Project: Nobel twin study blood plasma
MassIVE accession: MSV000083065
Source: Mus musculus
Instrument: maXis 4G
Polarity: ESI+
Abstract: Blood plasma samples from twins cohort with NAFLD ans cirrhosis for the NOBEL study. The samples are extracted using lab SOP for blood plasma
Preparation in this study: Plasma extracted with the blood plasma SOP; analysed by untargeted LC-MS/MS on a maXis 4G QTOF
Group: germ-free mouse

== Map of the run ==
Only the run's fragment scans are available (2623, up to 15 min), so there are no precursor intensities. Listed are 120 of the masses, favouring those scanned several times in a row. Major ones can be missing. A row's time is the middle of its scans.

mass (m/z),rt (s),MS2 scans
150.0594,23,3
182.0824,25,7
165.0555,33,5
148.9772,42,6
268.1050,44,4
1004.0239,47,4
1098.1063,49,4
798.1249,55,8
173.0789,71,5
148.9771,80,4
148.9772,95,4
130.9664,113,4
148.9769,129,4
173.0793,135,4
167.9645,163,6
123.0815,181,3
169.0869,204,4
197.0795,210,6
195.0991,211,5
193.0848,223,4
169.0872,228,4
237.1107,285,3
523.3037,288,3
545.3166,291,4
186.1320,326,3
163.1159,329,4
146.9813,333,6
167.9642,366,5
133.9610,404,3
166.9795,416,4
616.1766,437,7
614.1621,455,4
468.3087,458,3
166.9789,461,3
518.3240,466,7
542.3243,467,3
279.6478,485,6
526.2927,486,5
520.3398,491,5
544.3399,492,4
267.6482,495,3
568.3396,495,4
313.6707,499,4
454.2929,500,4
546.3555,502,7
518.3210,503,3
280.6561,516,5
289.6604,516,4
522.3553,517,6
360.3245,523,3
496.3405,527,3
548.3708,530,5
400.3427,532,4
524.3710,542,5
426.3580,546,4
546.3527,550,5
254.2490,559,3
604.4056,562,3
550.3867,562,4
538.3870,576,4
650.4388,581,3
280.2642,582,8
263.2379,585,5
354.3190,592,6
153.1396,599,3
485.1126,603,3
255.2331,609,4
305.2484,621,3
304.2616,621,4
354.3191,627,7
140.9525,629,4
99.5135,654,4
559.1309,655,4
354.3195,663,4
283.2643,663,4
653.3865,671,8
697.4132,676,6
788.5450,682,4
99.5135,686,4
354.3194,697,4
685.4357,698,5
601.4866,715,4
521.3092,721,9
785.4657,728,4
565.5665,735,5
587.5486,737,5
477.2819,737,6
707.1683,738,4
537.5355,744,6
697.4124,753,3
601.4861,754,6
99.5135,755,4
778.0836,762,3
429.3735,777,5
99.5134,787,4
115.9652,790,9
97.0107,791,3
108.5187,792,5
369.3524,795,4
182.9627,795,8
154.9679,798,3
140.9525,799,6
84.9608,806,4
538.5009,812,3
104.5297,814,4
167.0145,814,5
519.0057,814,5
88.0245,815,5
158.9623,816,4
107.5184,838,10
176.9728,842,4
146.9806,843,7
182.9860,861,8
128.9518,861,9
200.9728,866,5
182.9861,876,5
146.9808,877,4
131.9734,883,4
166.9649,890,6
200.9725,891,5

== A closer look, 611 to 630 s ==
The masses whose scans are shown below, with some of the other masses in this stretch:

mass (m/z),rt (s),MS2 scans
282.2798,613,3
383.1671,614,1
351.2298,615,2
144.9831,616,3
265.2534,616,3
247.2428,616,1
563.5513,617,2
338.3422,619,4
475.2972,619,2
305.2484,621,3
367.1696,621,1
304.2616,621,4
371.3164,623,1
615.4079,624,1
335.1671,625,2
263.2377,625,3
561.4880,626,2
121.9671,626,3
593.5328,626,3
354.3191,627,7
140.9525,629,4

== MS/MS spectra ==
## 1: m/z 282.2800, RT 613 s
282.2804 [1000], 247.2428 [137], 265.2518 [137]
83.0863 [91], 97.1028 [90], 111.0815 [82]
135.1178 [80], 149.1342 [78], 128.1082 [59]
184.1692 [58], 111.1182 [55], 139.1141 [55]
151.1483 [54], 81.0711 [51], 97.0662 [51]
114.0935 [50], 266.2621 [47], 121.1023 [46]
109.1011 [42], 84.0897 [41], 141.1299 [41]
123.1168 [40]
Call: Probably FA 18:1 amide, C18H35NO, as [M+H]+.

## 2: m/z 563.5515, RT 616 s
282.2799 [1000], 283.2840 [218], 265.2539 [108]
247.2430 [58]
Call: Appears at about the same time as scan 1, and the two masses fit one molecule, C18H35NO, as [M+H]+ there and [2M+H]+ here. That would make the ion C36H71N2O2+.
Peak assignments:
247.2430 = C18H31+
265.2539 = C18H33O+
282.2799 = C18H36NO+

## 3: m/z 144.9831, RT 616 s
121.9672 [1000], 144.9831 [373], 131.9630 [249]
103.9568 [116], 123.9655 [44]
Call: Ion formula probably C5H2N2NaS+. The call may need more than this one scan. Much of the strong signal is not assigned to this ion.

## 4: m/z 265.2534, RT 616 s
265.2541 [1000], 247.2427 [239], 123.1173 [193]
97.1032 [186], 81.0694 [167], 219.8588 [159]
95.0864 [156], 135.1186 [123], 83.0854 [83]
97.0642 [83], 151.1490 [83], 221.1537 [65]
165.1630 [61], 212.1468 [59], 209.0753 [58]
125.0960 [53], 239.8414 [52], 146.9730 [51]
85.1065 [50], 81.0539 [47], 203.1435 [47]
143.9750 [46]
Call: Appears at about the same time as scan 1, and together they fit one molecule, C18H35NO, as [M+H]+ there and [M+H-NH3]+ here. From this scan alone: Probably FA 18:1, C18H34O2, as [M+H-H2O]+.

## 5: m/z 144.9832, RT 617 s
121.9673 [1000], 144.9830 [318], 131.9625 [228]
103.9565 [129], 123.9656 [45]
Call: Ion formula probably C5H2N2NaS+. The call may need more than this one scan. Much of the strong signal is not assigned to this ion.

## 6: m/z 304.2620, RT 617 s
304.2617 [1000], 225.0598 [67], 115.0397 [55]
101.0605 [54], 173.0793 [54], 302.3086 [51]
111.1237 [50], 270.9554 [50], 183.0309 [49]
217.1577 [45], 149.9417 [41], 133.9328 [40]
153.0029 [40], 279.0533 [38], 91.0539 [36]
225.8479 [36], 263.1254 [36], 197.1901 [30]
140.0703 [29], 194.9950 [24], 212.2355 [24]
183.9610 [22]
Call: Ion formula probably C18H35NNaO+. Another ion of the same compound would help confirm this.

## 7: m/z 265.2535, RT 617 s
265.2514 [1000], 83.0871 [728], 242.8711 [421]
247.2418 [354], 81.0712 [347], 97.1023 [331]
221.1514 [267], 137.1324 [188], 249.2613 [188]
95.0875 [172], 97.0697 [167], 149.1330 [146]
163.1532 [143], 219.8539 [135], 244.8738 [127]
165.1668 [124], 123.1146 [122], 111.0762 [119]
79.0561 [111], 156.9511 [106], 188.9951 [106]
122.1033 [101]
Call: Elutes with scan 1, and together they fit one molecule, C18H35NO, as [M+H]+ there and [M+H-NH3]+ here. The ion is then C18H33O+.

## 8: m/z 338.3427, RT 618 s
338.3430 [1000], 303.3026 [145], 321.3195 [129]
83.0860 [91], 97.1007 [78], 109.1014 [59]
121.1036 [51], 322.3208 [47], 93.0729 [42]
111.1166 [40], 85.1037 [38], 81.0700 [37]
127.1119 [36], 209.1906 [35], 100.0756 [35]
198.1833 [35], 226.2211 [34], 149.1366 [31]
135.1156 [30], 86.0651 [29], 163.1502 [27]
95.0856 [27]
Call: Composition C22H44NO+; not identified further.

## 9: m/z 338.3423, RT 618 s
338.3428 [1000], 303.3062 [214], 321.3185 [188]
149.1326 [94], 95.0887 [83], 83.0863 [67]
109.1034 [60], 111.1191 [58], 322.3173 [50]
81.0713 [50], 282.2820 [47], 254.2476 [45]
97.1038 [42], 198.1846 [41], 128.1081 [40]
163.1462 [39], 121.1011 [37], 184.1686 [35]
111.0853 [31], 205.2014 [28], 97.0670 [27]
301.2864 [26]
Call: Probably FA 22:1 amide, C22H43NO, as [M+H]+.

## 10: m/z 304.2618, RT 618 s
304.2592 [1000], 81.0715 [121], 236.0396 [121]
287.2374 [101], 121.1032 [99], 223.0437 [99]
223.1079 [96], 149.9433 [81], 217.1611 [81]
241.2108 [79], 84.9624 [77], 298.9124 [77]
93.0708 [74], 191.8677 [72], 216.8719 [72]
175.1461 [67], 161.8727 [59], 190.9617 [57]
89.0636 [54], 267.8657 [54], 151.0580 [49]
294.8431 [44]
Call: Composition C18H35NNaO+; not identified further. Another ion of the same compound would help confirm this.

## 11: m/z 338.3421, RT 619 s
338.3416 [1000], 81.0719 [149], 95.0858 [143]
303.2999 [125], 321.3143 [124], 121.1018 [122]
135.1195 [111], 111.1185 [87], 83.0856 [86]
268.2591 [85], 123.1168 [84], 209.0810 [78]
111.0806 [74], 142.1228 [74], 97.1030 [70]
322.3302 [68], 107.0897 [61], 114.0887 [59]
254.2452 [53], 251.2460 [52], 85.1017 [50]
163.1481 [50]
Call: Composition C22H44NO+; not identified further.

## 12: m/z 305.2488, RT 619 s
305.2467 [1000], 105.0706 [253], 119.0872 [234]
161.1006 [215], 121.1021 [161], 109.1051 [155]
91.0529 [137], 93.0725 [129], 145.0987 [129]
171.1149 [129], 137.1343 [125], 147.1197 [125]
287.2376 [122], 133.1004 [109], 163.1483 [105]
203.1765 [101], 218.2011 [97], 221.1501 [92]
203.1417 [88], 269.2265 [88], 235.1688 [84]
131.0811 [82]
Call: Composition C20H33O2+; not identified further.

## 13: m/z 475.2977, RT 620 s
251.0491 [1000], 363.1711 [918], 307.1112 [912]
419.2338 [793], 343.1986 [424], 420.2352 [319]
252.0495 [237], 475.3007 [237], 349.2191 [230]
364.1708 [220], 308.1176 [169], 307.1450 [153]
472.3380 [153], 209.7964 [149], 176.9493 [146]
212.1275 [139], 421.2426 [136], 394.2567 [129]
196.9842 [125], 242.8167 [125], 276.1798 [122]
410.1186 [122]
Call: Ion formula probably C28H44O4P+.

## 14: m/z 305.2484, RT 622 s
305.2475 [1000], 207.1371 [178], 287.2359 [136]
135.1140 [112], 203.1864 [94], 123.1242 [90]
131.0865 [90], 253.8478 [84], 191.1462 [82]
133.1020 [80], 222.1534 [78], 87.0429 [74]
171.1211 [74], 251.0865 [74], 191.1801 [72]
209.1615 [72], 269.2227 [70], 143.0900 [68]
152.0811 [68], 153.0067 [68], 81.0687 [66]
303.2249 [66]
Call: Composition C20H33O2+; not identified further.

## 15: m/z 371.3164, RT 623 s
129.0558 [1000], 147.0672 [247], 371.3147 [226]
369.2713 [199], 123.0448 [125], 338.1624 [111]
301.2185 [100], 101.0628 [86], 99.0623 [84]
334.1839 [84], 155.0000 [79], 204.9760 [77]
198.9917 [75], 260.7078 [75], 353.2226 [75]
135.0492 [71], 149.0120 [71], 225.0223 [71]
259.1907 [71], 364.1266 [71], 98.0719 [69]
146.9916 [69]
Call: Ion formula probably C22H43O4+. A better scan would help confirm this.

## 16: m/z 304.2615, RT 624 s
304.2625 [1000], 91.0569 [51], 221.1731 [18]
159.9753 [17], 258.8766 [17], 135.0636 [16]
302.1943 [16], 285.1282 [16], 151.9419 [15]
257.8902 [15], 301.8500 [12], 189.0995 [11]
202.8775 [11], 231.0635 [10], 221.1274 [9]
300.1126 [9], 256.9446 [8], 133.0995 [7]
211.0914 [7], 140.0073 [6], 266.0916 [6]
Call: Ion formula probably C18H35NNaO+. Another ion of the same compound would help confirm this.

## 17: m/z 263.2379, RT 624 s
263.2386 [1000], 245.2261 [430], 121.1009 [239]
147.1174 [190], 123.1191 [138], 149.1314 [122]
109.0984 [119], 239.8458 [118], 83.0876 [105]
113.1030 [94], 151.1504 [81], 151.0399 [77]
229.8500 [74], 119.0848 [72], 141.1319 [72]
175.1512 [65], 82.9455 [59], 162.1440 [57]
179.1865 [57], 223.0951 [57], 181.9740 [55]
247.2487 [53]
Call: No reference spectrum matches. Tentative formulas, best first: C18H31O+, score 0.75. Under C18H31O+: fragment formulas: 245.2261 C18H29+, 147.1174 C11H15+, 121.1009 C9H13+, 119.0848 C9H11+. Neutral losses: H2O to 245.2261.

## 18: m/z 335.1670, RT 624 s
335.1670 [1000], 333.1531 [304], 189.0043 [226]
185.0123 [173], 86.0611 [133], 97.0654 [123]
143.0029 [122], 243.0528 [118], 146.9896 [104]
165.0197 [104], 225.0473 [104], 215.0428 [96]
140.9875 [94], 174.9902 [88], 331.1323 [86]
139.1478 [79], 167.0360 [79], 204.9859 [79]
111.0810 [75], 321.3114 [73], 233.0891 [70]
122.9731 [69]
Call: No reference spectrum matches. No formula scored well.

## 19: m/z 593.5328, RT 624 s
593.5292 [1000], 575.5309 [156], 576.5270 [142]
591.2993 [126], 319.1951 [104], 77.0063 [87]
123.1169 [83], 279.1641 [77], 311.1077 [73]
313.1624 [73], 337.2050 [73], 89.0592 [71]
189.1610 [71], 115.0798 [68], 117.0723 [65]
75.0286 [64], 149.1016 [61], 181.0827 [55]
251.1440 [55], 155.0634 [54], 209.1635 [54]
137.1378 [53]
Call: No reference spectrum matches. No formula scored well.

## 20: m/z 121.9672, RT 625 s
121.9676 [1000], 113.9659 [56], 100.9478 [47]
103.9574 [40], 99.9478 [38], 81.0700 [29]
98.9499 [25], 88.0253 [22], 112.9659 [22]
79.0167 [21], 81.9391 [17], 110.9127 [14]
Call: Reads as inorganic or metal-containing ion. (p = 0.65)

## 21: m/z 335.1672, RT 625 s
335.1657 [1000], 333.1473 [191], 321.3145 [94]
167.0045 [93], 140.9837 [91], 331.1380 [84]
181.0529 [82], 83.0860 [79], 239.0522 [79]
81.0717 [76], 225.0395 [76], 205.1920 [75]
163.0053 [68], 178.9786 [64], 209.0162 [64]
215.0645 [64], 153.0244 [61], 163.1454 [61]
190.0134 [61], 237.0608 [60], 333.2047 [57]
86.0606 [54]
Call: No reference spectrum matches. No formula scored well.

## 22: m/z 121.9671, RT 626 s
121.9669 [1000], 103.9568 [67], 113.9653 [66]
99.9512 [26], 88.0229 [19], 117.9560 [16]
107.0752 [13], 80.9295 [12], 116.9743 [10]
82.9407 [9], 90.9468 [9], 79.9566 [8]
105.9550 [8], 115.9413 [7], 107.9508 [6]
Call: Reads as inorganic or metal-containing ion. (p = 0.80)

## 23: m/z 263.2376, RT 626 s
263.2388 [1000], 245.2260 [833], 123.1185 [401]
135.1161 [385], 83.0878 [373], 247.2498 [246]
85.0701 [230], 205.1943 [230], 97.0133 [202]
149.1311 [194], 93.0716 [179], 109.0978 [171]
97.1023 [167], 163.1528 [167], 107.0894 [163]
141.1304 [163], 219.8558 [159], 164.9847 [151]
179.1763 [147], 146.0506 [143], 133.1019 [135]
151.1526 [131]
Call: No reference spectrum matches. No formula scored well. Neutral losses: H2O to 245.2260.

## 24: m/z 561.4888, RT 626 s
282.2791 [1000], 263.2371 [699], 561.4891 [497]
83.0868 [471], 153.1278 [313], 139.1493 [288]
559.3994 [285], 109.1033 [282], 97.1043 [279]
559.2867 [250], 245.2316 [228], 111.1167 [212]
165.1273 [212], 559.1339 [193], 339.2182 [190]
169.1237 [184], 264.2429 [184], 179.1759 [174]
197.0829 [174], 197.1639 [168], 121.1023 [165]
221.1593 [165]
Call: Ion formula probably C36H65O4+. Much of the strong signal is not assigned to this ion.

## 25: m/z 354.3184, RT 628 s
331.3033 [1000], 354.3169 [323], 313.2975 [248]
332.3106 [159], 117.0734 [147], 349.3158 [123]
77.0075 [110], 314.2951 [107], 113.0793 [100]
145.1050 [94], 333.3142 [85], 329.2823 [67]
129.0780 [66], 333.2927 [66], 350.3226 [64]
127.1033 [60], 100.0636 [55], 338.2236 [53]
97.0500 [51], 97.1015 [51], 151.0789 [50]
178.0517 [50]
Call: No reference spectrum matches. No formula scored well.

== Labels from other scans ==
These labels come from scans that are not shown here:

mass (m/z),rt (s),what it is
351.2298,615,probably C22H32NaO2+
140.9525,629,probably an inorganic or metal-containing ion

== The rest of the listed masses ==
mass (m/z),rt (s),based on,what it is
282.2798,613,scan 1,"likely FA 18:1 amide, C18H35NO [M+H]+, usually a lab contaminant"
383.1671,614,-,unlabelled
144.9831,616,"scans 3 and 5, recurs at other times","tentatively C5H2N2NaS+ (the spectrum may be mixed) (perhaps background, or a peak's tail)"
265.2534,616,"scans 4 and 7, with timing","likely FA 18:1, C18H34O2 [M+H-H2O]+, though it may just be [M+H-NH3]+ of the molecule that gives 282.2798 (likely FA 18:1 amide), usually a lab contaminant"
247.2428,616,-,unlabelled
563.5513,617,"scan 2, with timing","probably [2M+H]+ of the molecule that gives 282.2798 (likely FA 18:1 amide), usually a lab contaminant"
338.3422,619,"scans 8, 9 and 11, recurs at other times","likely FA 22:1 amide, C22H43NO [M+H]+, usually a lab contaminant (perhaps background, or a peak's tail)"
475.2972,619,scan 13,tentatively C28H44O4P+
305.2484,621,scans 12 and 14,probably C20H33O2+
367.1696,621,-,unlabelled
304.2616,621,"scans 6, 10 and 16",tentatively C18H35NNaO+
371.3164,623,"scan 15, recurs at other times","tentatively C22H43O4+ (perhaps background, or a peak's tail)"
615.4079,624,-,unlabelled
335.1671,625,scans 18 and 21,unlabelled
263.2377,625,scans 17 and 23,unlabelled
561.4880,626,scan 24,tentatively C36H65O4+ (the spectrum may be mixed)
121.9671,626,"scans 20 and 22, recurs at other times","probably an inorganic or metal-containing ion (perhaps background, or a peak's tail)"
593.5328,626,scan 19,unlabelled
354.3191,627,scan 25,unlabelled

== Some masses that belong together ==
- At 613 s, 2 masses probably come from one molecule, likely FA 18:1 amide (C18H35NO), usually a lab contaminant: 282.2798 [M+H]+ and 563.5513 [2M+H]+.